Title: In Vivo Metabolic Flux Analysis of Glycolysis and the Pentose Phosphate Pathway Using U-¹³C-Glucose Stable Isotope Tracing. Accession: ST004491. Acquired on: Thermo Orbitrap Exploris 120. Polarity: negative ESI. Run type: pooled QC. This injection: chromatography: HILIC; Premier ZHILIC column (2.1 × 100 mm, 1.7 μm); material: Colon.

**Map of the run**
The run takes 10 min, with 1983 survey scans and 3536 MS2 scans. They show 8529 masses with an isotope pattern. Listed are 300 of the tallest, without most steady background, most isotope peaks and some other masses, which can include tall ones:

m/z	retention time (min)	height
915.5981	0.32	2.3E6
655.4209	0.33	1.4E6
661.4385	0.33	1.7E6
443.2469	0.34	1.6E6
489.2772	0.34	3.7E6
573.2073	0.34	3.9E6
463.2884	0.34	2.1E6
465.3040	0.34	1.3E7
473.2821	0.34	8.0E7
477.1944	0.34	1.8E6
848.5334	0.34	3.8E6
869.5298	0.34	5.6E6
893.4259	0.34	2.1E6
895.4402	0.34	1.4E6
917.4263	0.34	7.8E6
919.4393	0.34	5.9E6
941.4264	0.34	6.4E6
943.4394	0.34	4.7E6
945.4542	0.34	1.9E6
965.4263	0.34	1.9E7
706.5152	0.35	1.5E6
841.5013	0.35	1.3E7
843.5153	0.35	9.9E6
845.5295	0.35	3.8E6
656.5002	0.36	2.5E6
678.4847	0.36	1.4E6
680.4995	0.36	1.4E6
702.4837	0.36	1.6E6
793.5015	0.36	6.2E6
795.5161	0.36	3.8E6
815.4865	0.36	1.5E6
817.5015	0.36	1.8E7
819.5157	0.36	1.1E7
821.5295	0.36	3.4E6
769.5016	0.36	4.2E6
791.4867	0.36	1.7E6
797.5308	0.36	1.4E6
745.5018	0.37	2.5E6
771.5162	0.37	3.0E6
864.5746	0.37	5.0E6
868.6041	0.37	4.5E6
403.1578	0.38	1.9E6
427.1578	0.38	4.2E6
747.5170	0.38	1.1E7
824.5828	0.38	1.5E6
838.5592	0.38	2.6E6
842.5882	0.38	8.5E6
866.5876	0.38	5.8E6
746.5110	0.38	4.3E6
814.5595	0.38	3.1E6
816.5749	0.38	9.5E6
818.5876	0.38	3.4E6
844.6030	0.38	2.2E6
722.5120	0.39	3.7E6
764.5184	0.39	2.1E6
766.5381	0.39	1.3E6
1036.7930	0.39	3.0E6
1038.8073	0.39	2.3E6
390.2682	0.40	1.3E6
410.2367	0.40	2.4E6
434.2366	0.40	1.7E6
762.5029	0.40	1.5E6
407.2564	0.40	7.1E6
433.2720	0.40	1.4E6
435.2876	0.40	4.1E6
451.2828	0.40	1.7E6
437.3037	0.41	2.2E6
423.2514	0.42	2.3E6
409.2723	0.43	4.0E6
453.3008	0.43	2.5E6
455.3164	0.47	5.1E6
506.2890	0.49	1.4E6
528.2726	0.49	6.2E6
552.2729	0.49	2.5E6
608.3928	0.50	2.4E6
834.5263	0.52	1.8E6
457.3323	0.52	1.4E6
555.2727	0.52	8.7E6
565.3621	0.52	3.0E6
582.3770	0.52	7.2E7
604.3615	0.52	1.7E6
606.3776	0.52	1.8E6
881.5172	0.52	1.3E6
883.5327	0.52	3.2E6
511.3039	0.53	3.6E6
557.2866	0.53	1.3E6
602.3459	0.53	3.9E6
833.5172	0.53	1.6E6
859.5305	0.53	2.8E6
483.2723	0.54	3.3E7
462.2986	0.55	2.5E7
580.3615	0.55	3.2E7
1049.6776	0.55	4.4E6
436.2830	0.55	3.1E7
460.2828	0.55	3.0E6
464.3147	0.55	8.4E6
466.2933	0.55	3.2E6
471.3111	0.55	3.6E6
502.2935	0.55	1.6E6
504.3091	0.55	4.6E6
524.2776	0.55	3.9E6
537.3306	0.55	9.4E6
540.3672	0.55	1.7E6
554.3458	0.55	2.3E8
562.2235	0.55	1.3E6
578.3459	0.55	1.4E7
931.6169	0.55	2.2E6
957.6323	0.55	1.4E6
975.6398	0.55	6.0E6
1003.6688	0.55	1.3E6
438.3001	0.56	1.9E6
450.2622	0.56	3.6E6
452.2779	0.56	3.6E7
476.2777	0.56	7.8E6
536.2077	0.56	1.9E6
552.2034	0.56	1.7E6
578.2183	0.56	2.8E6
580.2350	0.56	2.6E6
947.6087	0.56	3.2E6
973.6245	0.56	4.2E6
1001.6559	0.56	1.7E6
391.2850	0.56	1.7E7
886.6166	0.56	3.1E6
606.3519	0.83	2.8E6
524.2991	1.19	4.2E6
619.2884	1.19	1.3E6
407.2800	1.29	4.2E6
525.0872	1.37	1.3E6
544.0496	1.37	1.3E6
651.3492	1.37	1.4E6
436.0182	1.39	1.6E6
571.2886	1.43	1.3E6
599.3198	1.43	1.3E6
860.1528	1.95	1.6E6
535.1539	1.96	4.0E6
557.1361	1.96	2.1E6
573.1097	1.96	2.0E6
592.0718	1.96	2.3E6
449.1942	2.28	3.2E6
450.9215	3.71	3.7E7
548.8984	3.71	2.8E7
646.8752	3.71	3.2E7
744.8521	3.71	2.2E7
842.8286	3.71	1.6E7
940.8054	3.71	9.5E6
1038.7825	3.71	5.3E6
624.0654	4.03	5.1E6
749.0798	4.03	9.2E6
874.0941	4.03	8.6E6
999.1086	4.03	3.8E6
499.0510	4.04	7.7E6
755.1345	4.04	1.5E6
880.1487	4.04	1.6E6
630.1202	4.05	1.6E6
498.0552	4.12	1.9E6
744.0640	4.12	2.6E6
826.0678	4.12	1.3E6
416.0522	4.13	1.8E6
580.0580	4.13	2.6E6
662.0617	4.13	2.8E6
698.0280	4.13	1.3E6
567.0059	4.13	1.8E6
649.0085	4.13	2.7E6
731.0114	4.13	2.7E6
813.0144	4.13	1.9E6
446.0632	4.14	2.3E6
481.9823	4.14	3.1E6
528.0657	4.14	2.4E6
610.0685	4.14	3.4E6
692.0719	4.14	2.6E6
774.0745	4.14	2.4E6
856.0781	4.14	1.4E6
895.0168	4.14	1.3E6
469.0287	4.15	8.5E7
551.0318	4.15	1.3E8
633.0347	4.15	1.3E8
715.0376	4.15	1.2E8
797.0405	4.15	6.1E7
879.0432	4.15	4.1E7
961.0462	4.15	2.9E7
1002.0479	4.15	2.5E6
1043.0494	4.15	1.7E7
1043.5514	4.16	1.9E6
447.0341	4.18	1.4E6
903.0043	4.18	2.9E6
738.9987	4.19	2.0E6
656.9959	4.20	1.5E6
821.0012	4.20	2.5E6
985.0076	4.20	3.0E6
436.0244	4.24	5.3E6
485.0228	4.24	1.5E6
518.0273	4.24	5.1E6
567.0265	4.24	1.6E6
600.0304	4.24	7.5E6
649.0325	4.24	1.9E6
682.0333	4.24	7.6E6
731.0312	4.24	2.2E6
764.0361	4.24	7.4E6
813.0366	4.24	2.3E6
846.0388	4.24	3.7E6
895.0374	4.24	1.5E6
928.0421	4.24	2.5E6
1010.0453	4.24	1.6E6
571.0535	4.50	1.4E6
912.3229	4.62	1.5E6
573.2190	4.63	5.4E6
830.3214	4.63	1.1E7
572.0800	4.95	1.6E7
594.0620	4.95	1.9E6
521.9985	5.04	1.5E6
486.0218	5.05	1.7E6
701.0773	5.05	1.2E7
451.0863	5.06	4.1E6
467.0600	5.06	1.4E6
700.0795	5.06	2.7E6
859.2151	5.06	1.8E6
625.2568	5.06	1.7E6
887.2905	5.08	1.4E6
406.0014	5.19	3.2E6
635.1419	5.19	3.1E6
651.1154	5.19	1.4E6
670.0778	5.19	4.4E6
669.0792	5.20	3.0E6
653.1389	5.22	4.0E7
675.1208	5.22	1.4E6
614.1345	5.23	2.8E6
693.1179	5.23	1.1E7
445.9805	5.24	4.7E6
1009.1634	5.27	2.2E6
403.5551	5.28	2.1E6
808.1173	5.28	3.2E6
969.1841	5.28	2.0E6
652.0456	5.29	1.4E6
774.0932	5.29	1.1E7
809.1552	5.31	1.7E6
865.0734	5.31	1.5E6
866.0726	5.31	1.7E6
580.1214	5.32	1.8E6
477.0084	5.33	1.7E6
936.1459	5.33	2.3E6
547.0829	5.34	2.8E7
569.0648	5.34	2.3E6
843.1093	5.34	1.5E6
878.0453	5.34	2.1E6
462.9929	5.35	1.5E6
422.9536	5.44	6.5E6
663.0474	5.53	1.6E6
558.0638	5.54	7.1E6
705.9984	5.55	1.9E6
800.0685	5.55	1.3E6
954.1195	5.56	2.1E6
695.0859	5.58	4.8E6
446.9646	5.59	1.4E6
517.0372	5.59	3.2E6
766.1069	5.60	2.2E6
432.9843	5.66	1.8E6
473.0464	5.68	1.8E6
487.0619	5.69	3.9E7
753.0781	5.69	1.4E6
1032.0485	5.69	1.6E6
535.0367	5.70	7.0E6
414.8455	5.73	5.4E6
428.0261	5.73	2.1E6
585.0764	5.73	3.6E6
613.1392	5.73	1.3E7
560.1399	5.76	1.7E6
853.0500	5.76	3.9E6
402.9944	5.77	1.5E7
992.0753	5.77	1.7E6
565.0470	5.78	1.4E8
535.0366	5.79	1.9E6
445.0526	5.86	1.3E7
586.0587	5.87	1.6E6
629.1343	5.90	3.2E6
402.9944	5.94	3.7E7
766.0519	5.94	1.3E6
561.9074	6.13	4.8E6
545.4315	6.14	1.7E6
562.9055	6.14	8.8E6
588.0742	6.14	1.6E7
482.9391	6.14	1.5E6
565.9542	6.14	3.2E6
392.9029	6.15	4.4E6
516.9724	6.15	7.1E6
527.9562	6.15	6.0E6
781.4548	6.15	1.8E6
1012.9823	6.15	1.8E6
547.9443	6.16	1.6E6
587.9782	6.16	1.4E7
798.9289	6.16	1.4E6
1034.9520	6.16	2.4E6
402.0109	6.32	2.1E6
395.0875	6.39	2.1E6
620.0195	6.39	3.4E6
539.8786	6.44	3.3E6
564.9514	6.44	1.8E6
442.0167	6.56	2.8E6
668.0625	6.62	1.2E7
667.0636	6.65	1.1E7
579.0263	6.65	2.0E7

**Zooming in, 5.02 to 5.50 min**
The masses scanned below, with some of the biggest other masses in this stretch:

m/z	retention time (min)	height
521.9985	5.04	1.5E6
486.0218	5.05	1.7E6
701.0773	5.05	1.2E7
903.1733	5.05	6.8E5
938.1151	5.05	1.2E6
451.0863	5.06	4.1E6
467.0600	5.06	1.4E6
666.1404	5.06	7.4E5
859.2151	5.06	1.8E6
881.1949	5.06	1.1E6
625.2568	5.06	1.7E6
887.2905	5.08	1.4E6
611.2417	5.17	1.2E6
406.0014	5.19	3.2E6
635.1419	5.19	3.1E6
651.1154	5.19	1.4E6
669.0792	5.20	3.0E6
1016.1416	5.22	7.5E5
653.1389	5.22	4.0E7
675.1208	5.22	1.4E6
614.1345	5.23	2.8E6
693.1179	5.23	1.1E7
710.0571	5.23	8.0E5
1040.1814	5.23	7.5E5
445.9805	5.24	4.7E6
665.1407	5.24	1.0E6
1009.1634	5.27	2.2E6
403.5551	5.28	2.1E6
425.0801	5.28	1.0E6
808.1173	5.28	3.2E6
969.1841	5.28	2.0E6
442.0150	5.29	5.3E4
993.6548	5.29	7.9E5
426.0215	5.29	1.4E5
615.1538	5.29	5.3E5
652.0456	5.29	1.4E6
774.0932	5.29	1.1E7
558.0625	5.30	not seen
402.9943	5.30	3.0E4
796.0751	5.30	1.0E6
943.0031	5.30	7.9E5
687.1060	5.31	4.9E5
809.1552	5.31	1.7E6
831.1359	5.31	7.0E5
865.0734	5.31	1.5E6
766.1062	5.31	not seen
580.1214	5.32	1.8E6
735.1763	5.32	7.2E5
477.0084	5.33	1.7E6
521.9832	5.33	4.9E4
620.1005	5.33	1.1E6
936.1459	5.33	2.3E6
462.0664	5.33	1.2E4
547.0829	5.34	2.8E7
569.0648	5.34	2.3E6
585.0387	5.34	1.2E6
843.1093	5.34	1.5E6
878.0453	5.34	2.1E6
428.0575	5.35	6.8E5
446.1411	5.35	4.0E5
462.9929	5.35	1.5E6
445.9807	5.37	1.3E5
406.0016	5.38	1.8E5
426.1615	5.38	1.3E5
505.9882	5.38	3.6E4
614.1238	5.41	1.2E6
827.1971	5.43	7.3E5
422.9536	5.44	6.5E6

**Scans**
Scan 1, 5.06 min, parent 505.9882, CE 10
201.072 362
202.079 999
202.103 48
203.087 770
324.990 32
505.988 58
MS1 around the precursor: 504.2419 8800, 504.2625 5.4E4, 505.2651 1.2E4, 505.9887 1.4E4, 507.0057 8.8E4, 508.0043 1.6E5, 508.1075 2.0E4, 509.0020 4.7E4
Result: Reads as copper adduct ion (CuC13H18N3O12Cl-).

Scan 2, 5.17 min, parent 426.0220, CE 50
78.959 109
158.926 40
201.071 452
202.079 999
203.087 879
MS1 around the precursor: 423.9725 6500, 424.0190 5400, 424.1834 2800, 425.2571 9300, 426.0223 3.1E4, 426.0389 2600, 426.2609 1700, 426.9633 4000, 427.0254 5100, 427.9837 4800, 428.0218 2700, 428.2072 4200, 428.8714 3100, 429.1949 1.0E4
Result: Candidate ion formulas, none certain: C17H18BrClN3O3-, score 0.46. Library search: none.

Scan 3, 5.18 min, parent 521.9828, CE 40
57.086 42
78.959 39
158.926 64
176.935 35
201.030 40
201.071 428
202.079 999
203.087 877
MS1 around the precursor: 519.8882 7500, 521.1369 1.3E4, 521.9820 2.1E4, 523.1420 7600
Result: Composition C10H15N5O14P3-; not identified further.

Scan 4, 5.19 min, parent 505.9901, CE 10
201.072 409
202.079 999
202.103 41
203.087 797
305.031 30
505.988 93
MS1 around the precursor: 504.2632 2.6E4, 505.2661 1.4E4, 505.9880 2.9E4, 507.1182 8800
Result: Reads as copper adduct ion (CuC13H18N3O12Cl-).

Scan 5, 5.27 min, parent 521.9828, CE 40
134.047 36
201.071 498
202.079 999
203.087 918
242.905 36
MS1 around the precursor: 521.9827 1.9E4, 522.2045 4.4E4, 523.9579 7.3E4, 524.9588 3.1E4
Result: Composition C10H15N5O14P3-; not identified further. The spectrum may be mixed.

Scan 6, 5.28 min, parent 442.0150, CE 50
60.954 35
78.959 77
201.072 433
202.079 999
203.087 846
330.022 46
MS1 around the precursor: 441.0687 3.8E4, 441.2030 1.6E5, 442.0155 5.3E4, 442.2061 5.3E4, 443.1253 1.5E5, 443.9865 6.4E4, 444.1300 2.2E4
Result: Reads as copper adduct ion (CuC14H19O12-). The spectrum may be mixed.

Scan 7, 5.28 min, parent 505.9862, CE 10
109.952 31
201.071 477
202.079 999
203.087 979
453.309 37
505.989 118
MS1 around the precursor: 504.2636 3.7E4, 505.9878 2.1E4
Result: Reads as copper adduct ion (CuC13H18N3O12Cl-).

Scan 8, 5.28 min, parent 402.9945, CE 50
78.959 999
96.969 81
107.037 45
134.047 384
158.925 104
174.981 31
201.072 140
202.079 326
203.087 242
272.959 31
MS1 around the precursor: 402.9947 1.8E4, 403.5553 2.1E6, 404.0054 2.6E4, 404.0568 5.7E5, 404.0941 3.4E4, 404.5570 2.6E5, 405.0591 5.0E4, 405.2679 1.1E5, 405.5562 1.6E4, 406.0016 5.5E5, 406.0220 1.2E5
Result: [M-H]- of C9H14N2O12P2, probably Uridine 5'-diphosphate, O=c1ccn(C2OC(COP(=O)(O)OP(=O)(O)O)C(O)C2O)c(=O)[nH]1. The spectrum may be mixed.

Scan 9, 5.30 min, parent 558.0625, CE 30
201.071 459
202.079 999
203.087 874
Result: Tentative composition C15H22N5O14P2-.
Chance of each structure for C15H23N5O14P2 [M-H]-:
Adenosine 5'-diphosphoribose, Nc1ncnc2c1ncn2C1OC(COP(=O)(O)OP(=O)(O)OCC2OC(O)C(O)C2O)C(O)C1O (29%)
1-(5-phospho-ribosyl)-5'-AMP, N=c1c2ncn(C3OC(COP(=O)(O)O)C(O)C3O)c2ncn1C1OC(COP(=O)(O)O)C(O)C1O (4%)
other (67%)

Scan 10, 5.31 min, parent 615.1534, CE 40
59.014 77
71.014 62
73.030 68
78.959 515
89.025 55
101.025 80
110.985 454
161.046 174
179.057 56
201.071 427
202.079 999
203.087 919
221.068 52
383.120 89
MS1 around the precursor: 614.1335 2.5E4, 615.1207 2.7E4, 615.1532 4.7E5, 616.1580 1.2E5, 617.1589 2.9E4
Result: Low-mass fragments fit 161.046 C6H9O5-, 101.025 C4H5O3-, 89.025 C3H5O3-, 73.030 C3H5O2-, 71.014 C3H3O2-, 59.014 C2H3O2-. Often a marker: 161.046 (hexose fragment); isomers are possible. Candidate ion formulas, none certain: C20H32N4O16P-, score 0.12. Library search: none.

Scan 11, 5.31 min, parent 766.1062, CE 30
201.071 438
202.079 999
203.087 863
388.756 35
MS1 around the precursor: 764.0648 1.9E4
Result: Tentatively Coenzyme a, CC(C)(COP(=O)(O)OP(=O)(O)OCC1OC(n2cnc3c(N)ncnc32)C(O)C1OP(=O)(O)O)C(O)C(=O)NCCC(=O)NCCS or a related isomer (C21H36N7O16P3S, [M-H]-). This scan alone may not settle the call.
Chance of each structure for C21H36N7O16P3S [M-H]-:
Coenzyme a, CC(C)(COP(=O)(O)OP(=O)(O)OCC1OC(n2cnc3c(N)ncnc32)C(O)C1OP(=O)(O)O)C(O)C(=O)NCCC(=O)NCCS (34%)
CC(C)(COP(=O)(O)OP(=O)(O)OCC1OC(n2cnc3c(N)ncnc32)C(OP(=O)(O)O)C1O)C(O)C(=O)NCCC(=O)NCCS (3%)
other (63%)

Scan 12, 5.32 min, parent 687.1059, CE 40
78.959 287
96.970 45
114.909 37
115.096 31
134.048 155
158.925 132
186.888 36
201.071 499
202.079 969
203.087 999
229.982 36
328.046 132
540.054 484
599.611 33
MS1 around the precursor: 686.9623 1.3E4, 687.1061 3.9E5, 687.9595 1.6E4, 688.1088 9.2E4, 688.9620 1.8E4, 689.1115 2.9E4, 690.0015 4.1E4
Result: Candidate ion formulas, none certain: C20H29N6O17P2-, score 0.64. If right, neutral C20H30N6O17P2, [M-H]-. Under C20H29N6O17P2-: assigned product ions: 134.048 C5H4N5-, 96.970 H2O4P-, 78.959 O3P-. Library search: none.

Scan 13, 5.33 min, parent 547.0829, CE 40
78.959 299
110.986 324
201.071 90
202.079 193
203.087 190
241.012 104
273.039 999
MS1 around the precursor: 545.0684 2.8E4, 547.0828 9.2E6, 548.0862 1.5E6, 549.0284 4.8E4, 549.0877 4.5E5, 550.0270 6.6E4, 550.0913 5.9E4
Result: Composition C14H29O18P2-; not identified further.
Peak assignments:
273.039 C7H14O9P-
241.012 C6H10O8P-
110.986 CH4O4P-
78.959 O3P-

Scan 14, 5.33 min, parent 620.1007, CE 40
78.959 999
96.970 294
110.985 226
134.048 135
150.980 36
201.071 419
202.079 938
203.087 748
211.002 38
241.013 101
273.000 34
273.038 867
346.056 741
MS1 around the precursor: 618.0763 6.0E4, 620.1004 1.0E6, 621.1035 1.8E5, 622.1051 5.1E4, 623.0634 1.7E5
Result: Best formula C17H29N5O16P2 as [M-H]-; not identified further.
Peak assignments:
134.048 C5H4N5-
110.985 CH4O4P-
96.970 H2O4P-
78.959 O3P-

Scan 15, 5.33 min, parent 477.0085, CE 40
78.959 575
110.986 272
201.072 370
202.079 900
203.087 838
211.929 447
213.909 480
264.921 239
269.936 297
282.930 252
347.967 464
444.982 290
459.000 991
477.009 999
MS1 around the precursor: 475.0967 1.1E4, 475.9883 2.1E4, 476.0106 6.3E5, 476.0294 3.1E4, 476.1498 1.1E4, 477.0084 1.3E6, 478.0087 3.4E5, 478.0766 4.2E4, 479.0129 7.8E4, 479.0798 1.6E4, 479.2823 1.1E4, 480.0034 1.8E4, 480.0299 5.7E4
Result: Reads as inorganic or metal-containing ion.

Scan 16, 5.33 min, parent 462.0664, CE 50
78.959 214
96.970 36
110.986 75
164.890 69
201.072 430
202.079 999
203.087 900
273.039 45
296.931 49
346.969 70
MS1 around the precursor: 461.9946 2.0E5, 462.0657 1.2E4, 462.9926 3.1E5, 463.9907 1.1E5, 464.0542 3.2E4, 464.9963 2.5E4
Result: Reads as copper adduct ion (CuC14H25NO12-). The spectrum may be mixed.

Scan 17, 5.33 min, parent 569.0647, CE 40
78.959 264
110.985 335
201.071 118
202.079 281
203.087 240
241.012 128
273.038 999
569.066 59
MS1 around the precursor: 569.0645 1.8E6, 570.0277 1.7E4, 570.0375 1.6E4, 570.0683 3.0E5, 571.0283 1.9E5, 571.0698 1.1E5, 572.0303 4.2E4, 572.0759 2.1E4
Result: Composition C14H28NaO18P2-; not identified further. This ion alone may not settle the call.
Peak assignments:
569.066 C14H28NaO18P2- precursor
78.959 O3P-

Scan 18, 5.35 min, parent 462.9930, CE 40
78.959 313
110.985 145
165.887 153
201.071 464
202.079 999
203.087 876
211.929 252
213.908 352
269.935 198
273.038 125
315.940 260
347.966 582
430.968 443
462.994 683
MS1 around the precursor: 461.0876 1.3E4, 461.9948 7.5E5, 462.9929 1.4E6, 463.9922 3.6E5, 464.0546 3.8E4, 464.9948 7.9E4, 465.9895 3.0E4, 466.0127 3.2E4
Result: Reads as inorganic or metal-containing ion.

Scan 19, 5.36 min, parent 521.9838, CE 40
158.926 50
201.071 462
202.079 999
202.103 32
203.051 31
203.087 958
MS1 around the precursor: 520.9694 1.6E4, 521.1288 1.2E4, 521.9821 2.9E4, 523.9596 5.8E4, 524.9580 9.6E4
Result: Composition C10H15N5O14P3-; not identified further.

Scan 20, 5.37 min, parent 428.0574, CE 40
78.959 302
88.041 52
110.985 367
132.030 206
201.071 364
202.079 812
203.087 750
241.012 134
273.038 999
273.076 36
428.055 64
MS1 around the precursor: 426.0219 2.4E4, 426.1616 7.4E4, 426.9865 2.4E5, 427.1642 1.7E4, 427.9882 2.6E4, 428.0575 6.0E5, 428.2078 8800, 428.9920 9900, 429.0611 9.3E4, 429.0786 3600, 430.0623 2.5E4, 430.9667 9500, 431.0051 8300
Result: Low-mass fragments fit 88.041 C3H6NO2-. Candidate ion formulas, none certain: C18H19ClNO7S-, score 0.17. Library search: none.

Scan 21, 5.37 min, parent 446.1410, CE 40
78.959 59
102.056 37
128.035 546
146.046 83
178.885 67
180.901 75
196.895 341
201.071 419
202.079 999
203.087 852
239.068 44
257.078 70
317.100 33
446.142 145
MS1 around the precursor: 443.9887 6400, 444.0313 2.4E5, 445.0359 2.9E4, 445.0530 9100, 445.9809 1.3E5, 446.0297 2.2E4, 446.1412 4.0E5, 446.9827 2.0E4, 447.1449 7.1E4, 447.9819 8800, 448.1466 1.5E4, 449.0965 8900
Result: Reads as copper adduct ion (CuC17H35O7S-).

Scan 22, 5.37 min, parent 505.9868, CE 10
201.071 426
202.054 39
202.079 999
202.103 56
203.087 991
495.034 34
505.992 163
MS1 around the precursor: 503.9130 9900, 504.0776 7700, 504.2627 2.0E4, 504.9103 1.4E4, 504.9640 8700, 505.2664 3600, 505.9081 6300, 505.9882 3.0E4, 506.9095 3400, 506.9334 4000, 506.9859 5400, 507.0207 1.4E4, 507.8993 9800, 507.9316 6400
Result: Reads as copper adduct ion (CuC13H18N3O12Cl-).

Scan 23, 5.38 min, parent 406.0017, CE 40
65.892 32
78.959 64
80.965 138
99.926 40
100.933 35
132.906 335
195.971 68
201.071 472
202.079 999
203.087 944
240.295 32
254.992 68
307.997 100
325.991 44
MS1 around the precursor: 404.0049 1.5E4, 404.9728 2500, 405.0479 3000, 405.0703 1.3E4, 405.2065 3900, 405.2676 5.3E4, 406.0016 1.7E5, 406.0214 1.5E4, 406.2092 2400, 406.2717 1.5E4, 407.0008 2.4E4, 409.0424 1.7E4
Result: Reads as copper adduct ion (CuC14H17NO7S-).

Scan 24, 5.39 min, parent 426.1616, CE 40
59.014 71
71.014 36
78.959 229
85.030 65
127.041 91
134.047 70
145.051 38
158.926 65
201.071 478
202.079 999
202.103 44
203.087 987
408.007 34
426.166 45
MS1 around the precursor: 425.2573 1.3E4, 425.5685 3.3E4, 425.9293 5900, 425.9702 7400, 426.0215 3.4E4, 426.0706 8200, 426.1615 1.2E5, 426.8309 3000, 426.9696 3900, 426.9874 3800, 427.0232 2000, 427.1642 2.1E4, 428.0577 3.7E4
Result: Low-mass fragments fit 134.047 C5H4N5-, 127.041 C6H7O3-, 85.030 C4H5O2-, 59.014 C2H3O2-. Candidate ion formulas, none certain: C19H29N3O4PS-, score 0.17. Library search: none.

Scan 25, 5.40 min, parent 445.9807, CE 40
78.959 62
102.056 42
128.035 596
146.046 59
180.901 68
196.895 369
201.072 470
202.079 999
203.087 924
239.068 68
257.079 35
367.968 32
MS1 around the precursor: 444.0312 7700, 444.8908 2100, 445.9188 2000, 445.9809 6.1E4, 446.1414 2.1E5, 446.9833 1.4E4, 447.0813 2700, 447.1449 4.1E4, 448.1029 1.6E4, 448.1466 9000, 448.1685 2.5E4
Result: Reads as inorganic or metal-containing ion. This scan alone may not settle the call. The spectrum may be mixed.

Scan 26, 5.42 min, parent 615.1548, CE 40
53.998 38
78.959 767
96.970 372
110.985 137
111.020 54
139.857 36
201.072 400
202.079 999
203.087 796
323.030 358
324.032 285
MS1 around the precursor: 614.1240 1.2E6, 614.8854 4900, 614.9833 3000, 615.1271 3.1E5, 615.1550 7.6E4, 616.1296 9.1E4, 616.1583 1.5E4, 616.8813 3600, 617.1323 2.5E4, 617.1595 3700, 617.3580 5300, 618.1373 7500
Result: Low-mass fragments fit 111.020 C4H3N2O2-. Candidate ion formulas, none certain: C21H28N8O12P-, score 0.09. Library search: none. The spectrum may be mixed.

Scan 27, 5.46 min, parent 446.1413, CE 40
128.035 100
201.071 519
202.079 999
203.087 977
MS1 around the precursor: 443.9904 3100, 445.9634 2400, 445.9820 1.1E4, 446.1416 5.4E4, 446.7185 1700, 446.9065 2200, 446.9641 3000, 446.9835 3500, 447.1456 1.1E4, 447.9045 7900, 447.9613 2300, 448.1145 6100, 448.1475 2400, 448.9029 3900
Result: Reads as copper adduct ion (CuC17H35O7S-).

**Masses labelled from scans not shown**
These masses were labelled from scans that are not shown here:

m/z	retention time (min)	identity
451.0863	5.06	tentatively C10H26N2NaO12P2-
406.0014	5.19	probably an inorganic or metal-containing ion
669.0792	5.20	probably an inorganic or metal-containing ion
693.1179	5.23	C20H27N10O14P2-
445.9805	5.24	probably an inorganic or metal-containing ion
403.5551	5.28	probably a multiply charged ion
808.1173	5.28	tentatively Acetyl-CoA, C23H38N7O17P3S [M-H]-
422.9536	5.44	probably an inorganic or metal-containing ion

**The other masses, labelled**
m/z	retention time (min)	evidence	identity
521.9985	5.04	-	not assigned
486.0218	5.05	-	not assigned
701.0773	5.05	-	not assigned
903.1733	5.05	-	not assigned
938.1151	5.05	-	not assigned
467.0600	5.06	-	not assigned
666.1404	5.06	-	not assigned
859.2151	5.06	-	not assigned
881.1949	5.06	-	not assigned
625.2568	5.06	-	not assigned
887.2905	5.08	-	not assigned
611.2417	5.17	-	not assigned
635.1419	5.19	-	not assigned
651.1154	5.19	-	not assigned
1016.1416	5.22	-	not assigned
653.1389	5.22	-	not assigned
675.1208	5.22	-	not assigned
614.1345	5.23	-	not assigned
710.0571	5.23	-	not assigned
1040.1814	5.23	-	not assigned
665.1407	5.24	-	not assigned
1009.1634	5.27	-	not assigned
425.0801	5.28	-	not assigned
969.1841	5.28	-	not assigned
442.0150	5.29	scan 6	probably a copper adduct ion
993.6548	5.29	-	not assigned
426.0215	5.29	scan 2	not assigned
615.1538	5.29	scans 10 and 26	not assigned
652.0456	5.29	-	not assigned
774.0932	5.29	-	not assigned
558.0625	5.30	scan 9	tentatively C15H22N5O14P2- (not in the survey scan, so doubtful)
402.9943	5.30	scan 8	likely Uridine 5'-diphosphate, C9H14N2O12P2 [M-H]- (the spectrum may be mixed)
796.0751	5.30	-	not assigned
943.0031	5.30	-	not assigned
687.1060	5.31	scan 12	not assigned
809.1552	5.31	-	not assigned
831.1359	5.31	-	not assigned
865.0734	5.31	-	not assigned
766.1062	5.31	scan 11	tentatively Coenzyme a or an isomer, C21H36N7O16P3S [M-H]- (not in the survey scan, so doubtful)
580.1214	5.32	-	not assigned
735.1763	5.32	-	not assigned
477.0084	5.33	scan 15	probably an inorganic or metal-containing ion
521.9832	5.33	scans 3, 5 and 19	probably C10H15N5O14P3-
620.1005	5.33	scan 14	probably C17H29N5O16P2 [M-H]-
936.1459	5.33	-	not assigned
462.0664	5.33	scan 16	probably a copper adduct ion
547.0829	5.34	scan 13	C14H29O18P2-
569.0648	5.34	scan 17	probably C14H28NaO18P2-
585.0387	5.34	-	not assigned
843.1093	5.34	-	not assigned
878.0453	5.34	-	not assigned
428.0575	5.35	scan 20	not assigned
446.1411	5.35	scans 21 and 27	probably a copper adduct ion
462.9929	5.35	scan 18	probably an inorganic or metal-containing ion
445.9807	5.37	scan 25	probably an inorganic or metal-containing ion
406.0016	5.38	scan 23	probably a copper adduct ion
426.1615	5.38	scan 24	not assigned
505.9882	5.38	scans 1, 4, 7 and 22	probably a copper adduct ion
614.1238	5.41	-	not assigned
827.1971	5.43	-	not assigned